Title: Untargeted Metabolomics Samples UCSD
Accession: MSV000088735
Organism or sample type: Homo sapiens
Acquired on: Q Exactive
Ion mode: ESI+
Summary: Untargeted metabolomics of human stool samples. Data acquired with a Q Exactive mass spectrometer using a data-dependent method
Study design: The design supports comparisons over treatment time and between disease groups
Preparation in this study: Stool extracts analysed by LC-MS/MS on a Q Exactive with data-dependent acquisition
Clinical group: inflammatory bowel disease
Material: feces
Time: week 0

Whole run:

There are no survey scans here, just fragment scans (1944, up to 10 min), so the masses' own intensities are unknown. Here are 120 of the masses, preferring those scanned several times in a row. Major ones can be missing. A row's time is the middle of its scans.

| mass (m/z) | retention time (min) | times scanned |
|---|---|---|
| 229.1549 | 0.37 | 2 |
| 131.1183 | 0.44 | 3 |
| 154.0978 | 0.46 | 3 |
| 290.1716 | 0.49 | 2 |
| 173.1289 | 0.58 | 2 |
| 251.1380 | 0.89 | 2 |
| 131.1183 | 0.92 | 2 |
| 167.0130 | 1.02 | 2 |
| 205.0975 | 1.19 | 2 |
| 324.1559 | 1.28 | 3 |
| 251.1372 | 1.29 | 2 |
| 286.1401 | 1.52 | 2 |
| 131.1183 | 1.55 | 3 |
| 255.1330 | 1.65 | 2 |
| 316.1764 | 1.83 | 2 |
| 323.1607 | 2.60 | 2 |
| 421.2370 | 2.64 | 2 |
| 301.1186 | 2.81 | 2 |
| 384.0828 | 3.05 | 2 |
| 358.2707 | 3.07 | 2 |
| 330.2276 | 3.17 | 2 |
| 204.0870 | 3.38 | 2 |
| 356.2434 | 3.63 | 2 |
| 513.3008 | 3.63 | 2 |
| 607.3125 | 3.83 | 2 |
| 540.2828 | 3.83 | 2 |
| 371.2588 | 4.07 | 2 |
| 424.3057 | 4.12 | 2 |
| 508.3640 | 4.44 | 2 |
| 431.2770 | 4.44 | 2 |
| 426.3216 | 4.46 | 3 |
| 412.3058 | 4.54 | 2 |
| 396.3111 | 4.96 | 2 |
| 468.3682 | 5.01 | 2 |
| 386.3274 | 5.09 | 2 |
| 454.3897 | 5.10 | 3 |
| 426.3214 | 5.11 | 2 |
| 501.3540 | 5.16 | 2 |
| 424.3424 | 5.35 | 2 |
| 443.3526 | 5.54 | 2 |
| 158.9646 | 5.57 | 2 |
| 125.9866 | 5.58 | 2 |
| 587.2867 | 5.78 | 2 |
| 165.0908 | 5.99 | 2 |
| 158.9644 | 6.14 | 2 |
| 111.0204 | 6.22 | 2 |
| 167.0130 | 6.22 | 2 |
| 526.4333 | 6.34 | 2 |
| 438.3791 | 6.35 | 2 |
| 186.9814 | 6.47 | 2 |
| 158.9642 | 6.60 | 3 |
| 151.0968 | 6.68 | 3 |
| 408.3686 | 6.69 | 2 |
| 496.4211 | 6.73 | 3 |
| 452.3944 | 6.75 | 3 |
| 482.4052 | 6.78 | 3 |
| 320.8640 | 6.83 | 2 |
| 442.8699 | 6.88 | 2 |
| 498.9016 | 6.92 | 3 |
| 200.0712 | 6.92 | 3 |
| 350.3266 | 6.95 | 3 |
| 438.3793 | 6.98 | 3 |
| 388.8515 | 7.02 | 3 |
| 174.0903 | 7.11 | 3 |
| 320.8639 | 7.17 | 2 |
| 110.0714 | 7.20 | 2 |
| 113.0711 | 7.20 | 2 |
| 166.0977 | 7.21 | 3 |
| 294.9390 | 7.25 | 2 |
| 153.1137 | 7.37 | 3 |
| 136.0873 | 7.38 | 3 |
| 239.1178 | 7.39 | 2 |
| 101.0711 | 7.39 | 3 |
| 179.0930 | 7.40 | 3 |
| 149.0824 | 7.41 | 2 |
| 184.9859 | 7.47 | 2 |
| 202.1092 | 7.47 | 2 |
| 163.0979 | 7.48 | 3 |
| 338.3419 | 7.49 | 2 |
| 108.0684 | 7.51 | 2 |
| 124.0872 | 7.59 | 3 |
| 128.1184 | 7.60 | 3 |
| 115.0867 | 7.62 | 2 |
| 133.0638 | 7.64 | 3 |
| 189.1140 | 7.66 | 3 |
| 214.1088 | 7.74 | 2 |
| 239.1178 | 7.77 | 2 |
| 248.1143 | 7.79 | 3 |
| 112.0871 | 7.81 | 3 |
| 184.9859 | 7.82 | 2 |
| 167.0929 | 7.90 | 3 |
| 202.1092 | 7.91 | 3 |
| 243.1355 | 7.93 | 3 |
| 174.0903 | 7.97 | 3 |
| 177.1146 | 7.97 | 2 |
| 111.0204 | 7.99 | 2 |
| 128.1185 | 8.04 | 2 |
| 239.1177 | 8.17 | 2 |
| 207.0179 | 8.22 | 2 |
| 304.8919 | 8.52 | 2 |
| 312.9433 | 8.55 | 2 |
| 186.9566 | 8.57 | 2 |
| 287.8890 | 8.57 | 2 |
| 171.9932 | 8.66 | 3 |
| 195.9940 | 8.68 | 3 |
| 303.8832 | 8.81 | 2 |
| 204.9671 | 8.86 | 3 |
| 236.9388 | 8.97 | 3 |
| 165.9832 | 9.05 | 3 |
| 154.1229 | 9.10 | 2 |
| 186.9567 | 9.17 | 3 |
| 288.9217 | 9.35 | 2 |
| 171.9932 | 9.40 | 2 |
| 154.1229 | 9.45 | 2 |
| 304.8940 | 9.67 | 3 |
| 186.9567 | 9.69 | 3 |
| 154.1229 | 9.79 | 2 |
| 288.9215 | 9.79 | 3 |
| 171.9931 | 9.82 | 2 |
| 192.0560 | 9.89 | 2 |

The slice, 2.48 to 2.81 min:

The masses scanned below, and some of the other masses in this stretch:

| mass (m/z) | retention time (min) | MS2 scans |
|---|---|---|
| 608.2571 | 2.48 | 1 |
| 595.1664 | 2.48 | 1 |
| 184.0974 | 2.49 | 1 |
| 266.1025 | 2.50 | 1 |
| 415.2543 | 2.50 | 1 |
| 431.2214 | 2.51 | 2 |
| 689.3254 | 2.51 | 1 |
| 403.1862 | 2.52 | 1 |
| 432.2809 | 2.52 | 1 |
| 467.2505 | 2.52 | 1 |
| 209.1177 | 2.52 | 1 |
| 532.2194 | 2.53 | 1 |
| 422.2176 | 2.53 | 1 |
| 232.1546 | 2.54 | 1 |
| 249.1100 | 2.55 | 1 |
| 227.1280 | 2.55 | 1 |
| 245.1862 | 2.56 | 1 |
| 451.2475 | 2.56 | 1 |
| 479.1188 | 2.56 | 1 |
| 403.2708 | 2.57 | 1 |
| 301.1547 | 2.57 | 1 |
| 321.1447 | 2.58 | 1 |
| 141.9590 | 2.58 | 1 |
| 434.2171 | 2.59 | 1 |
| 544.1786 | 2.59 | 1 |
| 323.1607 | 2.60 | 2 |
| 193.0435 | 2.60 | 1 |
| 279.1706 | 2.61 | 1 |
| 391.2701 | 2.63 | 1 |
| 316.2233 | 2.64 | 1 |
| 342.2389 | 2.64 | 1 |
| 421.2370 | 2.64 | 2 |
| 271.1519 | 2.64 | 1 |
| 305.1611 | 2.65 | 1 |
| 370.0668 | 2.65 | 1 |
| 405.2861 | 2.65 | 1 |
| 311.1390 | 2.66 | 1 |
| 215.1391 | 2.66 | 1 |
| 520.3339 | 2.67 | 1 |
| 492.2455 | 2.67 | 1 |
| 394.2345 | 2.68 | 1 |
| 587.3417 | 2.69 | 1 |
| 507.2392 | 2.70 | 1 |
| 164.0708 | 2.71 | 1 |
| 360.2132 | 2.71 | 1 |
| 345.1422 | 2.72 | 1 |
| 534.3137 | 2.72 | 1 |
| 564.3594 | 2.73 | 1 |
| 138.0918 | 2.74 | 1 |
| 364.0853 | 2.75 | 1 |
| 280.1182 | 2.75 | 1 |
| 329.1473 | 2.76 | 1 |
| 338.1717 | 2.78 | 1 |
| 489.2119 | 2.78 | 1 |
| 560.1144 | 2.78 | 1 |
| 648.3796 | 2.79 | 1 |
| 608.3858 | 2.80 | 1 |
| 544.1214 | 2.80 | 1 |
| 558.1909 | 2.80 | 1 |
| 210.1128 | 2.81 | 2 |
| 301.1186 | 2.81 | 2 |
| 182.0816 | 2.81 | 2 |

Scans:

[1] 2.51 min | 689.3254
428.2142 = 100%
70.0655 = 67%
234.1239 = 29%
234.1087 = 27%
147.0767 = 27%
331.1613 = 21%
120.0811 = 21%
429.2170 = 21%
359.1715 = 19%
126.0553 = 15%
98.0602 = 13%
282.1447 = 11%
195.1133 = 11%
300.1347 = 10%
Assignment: Fragment formulas: 428.2142 C18H30N5O7+, 234.1239 C12H16N3O2+, 70.0655 C4H8N+. C31H45N8O10+; most likely C31H44N8O10 as [M+H]+. No structure assigned.

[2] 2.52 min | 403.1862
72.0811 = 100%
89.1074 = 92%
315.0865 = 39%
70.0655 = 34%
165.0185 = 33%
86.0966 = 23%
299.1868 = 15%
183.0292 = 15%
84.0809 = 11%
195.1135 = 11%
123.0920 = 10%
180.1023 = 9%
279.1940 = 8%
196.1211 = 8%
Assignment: Formula candidates: C21H27N2O6+, score 0.58. Top candidate: [M+H]+ of C21H26N2O6. Under C21H27N2O6+: fragment formulas: 89.1074 C4H13N2+, 72.0811 C4H10N+.

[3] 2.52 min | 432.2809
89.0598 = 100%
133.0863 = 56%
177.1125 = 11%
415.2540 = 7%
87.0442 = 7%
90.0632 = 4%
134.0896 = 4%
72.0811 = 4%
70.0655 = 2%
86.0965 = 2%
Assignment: Likely Nonaethylene glycol, OCCOCCOCCOCCOCCOCCOCCOCCOCCO (C18H38O10, [M+NH4]+). Class: Organooxygen compounds.
Ranked candidates for C18H38O10 [M+NH4]+:
Nonaethylene glycol, OCCOCCOCCOCCOCCOCCOCCOCCOCCO, p=87%
something else, p=13%

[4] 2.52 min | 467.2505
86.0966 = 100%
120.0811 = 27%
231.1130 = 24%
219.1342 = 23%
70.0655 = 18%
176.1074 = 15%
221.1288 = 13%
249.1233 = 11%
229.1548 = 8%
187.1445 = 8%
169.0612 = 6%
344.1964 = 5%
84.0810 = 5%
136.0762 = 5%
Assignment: C22H35N4O7+; most likely C22H34N4O7 as [M+H]+. No structure assigned. Class: Polypeptides.
Ranked candidates for C22H34N4O7 [M+H]+:
CCC(C)C(NC(=O)C(NC(=O)C(N)Cc1ccccc1)C(C)O)C(=O)NC(CO)C(=O)O (in silico), p=15%
something else, p=85%

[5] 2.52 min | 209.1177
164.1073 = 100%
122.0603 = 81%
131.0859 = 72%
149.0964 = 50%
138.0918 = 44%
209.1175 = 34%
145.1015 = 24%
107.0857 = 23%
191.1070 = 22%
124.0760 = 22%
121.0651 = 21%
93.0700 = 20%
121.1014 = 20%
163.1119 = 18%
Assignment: Precursor loses H2O to 191.1070, CH2O2 to 163.1119, C2H4O2 to 149.0964, CH2O2 + H2O to 145.1015. Assigned ions: 149.0964 C10H13O+, 131.0859 C10H11+. Composition C12H17O3+; not identified further.

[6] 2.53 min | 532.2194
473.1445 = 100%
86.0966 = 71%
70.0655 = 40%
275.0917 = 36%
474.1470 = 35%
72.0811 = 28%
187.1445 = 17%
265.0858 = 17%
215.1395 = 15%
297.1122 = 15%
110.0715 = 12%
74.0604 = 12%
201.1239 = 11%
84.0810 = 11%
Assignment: Precursor loses C3H9N to 473.1445. Fragments with one fitting formula: 110.0715 C5H8N3+, 86.0966 C5H12N+, 74.0604 C3H8NO+, 72.0811 C4H10N+, 70.0655 C4H8N+. Commonly read as 86.0966 (leucine or isoleucine immonium), 70.0655 (proline immonium), though other structures fit.

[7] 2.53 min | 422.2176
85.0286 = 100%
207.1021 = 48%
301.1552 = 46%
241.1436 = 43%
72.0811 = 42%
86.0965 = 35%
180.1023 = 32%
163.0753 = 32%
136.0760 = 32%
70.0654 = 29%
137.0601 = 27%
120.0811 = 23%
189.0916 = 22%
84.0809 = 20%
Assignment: Fragment formulas: 241.1436 C13H21O4+, 207.1021 C12H15O3+, 85.0286 C4H5O2+. Ion formula probably C22H32NO7+.

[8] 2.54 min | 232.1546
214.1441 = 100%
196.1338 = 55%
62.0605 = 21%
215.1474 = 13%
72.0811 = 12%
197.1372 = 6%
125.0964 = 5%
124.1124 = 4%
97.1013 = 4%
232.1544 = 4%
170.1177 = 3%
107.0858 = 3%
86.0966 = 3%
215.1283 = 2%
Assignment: Fragment formulas: 214.1441 C11H20NO3+, 196.1338 C11H18NO2+, 125.0964 C8H13O+, 124.1124 C8H14N+, 72.0811 C4H10N+, 62.0605 C2H8NO+. Composition C11H22NO4+; not identified further. Class: Hydroxy acids and derivatives.

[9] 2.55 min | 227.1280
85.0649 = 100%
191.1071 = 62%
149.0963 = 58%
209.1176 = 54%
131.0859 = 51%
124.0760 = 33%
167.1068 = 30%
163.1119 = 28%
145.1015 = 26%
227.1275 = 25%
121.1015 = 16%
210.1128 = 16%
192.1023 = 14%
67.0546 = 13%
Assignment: Fragment formulas: 191.1071 C12H15O2+, 149.0963 C10H13O+, 85.0649 C5H9O+. Level 3: C12H18O4 | [M+H]+ | 12-hydroxyjasmonic acid or isomer | O=C(O)CC1CCC(=O)C1CC=CCCO. Belongs to Fatty Acyls.

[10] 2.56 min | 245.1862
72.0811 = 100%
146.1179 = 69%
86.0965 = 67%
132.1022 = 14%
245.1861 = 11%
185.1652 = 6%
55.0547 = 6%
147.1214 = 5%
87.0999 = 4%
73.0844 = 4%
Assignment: Assigned product ions: 146.1179 C7H16NO2+, 86.0965 C5H12N+, 72.0811 C4H10N+. C12H25N2O3+; most likely C12H24N2O3 as [M+H]+. No structure assigned. Class: Carboxylic acids and derivatives.

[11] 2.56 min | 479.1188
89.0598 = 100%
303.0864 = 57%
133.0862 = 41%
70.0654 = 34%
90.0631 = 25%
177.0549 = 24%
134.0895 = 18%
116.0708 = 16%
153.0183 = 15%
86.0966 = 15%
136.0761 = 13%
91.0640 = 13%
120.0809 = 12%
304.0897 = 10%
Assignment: Precursor loses C6H8O6 to 303.0864. Fragments with one fitting formula: 133.0862 C6H13O3+, 116.0708 C5H10NO2+, 89.0598 C4H9O2+, 86.0966 C5H12N+, 70.0654 C4H8N+. Commonly read as 133.0862 (polyethylene glycol unit), 89.0598 (polyethylene glycol unit), 70.0654 (proline immonium), though other structures fit.

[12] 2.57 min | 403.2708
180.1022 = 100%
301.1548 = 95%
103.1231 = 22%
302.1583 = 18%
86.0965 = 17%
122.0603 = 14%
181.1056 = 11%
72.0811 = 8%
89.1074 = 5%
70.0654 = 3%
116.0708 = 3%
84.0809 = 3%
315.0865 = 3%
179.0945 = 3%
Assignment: Fragments with one fitting formula: 122.0603 C7H8NO+, 103.1231 C5H15N2+, 86.0965 C5H12N+, 72.0811 C4H10N+. Commonly read as 86.0965 (leucine or isoleucine immonium), though other structures fit. Formula candidates: C22H35N4O3+, score 0.21.

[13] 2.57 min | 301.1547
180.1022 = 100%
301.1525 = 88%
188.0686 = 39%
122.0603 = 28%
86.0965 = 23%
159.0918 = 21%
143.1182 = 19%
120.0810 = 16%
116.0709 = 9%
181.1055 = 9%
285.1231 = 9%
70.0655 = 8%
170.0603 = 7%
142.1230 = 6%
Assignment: Fragments with one fitting formula: 159.0918 C10H11N2+, 143.1182 C7H15N2O+, 122.0603 C7H8NO+, 120.0810 C8H10N+, 86.0965 C5H12N+. Commonly read as 159.0918 (tryptophan immonium), 120.0810 (phenylalanine immonium), 86.0965 (leucine or isoleucine immonium), though other structures fit.

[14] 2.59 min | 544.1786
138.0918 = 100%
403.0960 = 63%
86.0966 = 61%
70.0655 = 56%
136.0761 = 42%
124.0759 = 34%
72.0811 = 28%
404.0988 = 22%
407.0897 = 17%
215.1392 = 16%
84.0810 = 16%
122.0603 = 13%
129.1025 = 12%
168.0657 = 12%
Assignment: Fragments with one fitting formula: 138.0918 C8H12NO+, 136.0761 C8H10NO+, 124.0759 C7H10NO+, 86.0966 C5H12N+, 70.0655 C4H8N+. Commonly read as 136.0761 (tyrosine immonium), 86.0966 (leucine or isoleucine immonium), 70.0655 (proline immonium), though other structures fit.

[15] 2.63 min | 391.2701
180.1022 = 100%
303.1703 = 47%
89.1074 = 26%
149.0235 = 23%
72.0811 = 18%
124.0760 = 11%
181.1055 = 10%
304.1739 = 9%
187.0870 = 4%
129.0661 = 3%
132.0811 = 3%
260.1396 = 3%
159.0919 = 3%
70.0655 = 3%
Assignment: Fragments with one fitting formula: 124.0760 C7H10NO+, 89.1074 C4H13N2+, 72.0811 C4H10N+. Formula candidates: C21H35N4O3+, score 0.20.

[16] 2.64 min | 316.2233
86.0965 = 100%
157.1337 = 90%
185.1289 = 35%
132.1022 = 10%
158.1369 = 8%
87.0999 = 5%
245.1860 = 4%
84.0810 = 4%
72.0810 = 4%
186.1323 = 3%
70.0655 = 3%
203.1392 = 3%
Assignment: Assigned ions: 185.1289 C9H17N2O2+, 157.1337 C8H17N2O+, 132.1022 C6H14NO2+, 86.0965 C5H12N+. C15H30N3O4+; most likely C15H29N3O4 as [M+H]+. No structure assigned.
Ranked candidates for C15H29N3O4 [M+H]+:
Ala-Ile-Ile, CCC(C)C(NC(=O)C(NC(=O)C(C)N)C(C)CC)C(=O)O, p=8%
Ala-Ile-Leu, CCC(C)C(NC(=O)C(C)N)C(=O)NC(CC(C)C)C(=O)O, p=6%
Ala-Leu-Ile, CCC(C)C(NC(=O)C(CC(C)C)NC(=O)C(C)N)C(=O)O, p=5%
Ala-Leu-Leu, CC(C)CC(NC(=O)C(CC(C)C)NC(=O)C(C)N)C(=O)O, p=3%
something else, p=78%

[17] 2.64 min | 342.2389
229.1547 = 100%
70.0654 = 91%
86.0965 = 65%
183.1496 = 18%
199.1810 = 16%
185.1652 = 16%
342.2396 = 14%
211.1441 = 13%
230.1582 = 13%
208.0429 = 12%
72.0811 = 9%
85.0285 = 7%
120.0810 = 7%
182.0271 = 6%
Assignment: Assigned product ions: 229.1547 C11H21N2O3+, 70.0654 C4H8N+. C17H31N3O4, [M+H]+: diprotin A or an isomer (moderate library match). CCC(C)C(N)C(=O)N1CCCC1C(=O)NC(C(=O)O)C(C)CC. (Organic acids and derivatives > Carboxylic acids and derivatives)

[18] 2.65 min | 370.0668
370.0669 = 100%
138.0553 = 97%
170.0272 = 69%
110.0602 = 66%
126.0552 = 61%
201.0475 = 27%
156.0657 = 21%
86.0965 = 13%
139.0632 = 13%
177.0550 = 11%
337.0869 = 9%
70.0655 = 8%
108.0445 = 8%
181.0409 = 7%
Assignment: Fragments: 138.0553 C7H8NO2+, 126.0552 C6H8NO2+, 110.0602 C6H8NO+, 108.0445 C6H6NO+, 70.0655 C4H8N+. C15H14F2N3O4S+; most likely C15H13F2N3O4S as [M+H]+. No structure assigned. Class: Benzimidazoles.

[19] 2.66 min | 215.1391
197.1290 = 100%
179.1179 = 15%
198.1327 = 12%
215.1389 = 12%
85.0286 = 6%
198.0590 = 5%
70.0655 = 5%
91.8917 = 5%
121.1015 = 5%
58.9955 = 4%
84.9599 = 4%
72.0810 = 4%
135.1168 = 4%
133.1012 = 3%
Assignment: Composition C10H19N2O3+; not identified further.

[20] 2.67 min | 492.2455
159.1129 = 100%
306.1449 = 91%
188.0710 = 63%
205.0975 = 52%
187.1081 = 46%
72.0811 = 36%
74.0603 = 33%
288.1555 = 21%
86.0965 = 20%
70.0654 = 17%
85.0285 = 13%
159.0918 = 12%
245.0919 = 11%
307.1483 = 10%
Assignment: Fragments: 306.1449 C15H20N3O4+, 188.0710 C11H10NO2+, 159.1129 C7H15N2O2+. C23H34N5O7+; most likely C23H33N5O7 as [M+H]+. No structure assigned.
Ranked candidates for C23H33N5O7 [M+H]+:
CC(C)C(NC(=O)C(N)CO)C(=O)NC(C(=O)NC(Cc1c[nH]c2ccccc12)C(=O)O)C(C)O (in silico), p=21%
something else, p=79%

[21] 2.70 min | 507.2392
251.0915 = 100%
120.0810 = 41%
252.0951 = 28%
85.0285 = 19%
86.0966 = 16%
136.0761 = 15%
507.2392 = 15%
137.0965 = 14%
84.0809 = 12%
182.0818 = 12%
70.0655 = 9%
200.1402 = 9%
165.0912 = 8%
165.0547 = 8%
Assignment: Fragments with one fitting formula: 137.0965 C9H13O+, 136.0761 C8H10NO+, 120.0810 C8H10N+, 86.0966 C5H12N+, 85.0285 C4H5O2+. Commonly read as 136.0761 (tyrosine immonium), 120.0810 (phenylalanine immonium), 86.0966 (leucine or isoleucine immonium), though other structures fit.

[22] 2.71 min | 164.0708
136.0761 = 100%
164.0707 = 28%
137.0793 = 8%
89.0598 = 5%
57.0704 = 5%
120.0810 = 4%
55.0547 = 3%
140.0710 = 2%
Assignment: Composition C9H10NO2+; not identified further.

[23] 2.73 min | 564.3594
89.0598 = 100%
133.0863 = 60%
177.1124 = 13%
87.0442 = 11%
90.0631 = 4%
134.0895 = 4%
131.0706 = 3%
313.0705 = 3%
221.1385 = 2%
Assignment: Assigned product ions: 133.0863 C6H13O3+, 89.0598 C4H9O2+. C24H50O13, seen as [M+NH4]+. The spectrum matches dodecaethylene glycol, OCCOCCOCCOCCOCCOCCOCCOCCOCCOCCOCCOCCO (MSI level 2). Compound class: Organic oxygen compounds > Organooxygen compounds.

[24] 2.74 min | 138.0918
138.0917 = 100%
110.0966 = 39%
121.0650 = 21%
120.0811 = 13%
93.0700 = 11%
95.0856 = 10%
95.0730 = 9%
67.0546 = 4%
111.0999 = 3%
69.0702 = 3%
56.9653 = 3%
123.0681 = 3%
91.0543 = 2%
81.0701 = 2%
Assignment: Composition C8H12NO+; not identified further.

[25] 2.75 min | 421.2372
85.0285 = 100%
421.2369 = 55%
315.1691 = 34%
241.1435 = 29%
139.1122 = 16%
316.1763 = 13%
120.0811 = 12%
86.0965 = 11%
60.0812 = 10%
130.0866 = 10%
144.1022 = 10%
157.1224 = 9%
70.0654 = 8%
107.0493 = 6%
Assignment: Formula candidates: C19H37N2O6S+, score 0.54. Top candidate: [M+H]+ of C19H36N2O6S. Under C19H37N2O6S+: peaks explained: 316.1763 C15H26NO6+, 241.1435 C13H21O4+, 139.1122 C9H15O+, 85.0285 C4H5O2+.

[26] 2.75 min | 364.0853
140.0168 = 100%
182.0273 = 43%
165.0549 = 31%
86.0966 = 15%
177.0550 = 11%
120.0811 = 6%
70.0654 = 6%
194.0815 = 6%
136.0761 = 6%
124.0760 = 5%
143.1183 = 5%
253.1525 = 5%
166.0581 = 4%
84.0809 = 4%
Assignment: Assigned ions: 182.0273 C8H8NO2S+, 177.0550 C10H9O3+, 165.0549 C9H9O3+, 140.0168 C6H6NOS+, 120.0811 C8H10N+, 86.0966 C5H12N+. C17H18NO6S+; most likely C17H17NO6S as [M+H]+. No structure assigned.

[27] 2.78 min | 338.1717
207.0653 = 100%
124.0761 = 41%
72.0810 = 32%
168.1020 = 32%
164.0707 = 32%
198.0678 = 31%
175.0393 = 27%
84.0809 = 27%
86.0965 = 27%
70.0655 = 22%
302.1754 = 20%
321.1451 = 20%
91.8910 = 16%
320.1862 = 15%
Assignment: Ion formula probably C16H24N3O5+.

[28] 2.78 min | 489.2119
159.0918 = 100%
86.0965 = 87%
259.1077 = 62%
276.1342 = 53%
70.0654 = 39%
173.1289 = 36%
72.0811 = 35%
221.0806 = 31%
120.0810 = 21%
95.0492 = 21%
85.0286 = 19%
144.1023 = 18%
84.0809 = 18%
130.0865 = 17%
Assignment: Fragments with one fitting formula: 173.1289 C8H17N2O2+, 159.0918 C10H11N2+, 86.0965 C5H12N+, 72.0811 C4H10N+, 70.0654 C4H8N+. Commonly read as 159.0918 (tryptophan immonium), 86.0965 (leucine or isoleucine immonium), 70.0654 (proline immonium), though other structures fit.

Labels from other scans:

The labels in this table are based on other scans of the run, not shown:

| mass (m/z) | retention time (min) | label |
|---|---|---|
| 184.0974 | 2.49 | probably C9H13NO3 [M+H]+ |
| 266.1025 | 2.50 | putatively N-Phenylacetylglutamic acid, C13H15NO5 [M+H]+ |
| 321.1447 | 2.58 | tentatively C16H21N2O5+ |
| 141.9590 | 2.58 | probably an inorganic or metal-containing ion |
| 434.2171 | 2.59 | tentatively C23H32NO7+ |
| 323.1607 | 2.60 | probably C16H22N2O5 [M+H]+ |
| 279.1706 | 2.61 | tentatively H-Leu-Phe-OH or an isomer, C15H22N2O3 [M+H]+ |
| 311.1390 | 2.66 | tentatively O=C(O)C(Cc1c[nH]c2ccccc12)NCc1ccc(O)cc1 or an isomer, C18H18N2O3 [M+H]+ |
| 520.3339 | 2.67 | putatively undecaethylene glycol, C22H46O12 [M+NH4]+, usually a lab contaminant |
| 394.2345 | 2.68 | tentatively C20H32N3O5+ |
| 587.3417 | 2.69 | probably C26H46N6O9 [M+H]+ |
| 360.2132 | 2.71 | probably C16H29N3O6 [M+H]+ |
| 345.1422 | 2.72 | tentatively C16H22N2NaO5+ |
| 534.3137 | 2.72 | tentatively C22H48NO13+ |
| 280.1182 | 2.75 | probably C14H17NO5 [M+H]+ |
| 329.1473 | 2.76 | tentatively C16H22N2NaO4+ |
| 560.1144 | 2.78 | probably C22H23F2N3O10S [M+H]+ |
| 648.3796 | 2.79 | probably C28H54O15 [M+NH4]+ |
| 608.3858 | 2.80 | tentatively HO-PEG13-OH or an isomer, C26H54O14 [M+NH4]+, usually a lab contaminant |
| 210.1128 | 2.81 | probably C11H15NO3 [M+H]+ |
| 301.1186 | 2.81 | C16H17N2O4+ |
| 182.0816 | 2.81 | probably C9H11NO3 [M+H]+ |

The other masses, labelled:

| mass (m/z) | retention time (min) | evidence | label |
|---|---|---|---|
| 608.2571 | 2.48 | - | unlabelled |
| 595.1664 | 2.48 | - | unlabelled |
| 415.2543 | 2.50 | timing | probably [M+H]+ of the molecule that gives 432.2809 (likely Nonaethylene glycol), usually a lab contaminant |
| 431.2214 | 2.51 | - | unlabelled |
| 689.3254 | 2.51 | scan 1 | probably C31H44N8O10 [M+H]+ |
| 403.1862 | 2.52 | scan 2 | unlabelled |
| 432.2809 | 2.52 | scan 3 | likely Nonaethylene glycol, C18H38O10 [M+NH4]+, usually a lab contaminant |
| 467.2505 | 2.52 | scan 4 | probably C22H34N4O7 [M+H]+ |
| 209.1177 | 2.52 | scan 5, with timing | probably [M+H-H2O]+ of the molecule that gives 227.1280 (tentatively 12-hydroxyjasmonic acid or an isomer) |
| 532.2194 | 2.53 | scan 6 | unlabelled |
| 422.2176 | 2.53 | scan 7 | tentatively C22H32NO7+ |
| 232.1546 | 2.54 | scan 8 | C11H22NO4+ |
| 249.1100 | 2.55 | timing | probably [M+Na]+ of the molecule that gives 227.1280 (tentatively 12-hydroxyjasmonic acid or an isomer) |
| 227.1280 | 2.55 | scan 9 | tentatively 12-hydroxyjasmonic acid or an isomer, C12H18O4 [M+H]+ |
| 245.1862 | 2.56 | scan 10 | probably C12H24N2O3 [M+H]+ |
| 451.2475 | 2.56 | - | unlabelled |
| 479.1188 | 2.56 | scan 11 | unlabelled |
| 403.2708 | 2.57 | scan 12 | unlabelled |
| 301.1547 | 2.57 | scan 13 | unlabelled |
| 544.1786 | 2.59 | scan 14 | unlabelled |
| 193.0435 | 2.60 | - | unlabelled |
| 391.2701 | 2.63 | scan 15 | unlabelled |
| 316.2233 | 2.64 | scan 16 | probably C15H29N3O4 [M+H]+ |
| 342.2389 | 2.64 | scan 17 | tentatively diprotin A or an isomer, C17H31N3O4 [M+H]+ |
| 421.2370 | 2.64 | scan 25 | unlabelled |
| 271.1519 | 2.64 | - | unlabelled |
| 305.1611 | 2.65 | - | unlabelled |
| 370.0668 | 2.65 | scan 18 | probably C15H13F2N3O4S [M+H]+ |
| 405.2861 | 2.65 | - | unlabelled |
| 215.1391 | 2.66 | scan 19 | C10H19N2O3+ |
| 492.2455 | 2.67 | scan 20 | probably C23H33N5O7 [M+H]+ |
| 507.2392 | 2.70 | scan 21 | unlabelled |
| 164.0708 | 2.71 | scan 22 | C9H10NO2+ |
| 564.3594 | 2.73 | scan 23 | putatively dodecaethylene glycol, C24H50O13 [M+NH4]+, usually a lab contaminant |
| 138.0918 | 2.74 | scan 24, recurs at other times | C8H12NO+ (perhaps background, or a peak's tail) |
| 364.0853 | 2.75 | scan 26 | probably C17H17NO6S [M+H]+ |
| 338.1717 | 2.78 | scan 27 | tentatively C16H24N3O5+ |
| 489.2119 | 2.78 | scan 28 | unlabelled |
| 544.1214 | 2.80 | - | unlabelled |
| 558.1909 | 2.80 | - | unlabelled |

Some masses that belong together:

- At 2.52 min, 2 masses probably come from one molecule, likely Nonaethylene glycol (C18H38O10), usually a lab contaminant: 432.2809 [M+NH4]+ and 415.2543 [M+H]+.
- At 2.55 min, 3 masses probably come from one molecule, tentatively 12-hydroxyjasmonic acid or an isomer (C12H18O4): 227.1280 [M+H]+, 249.1100 [M+Na]+ and 209.1177 [M+H-H2O]+.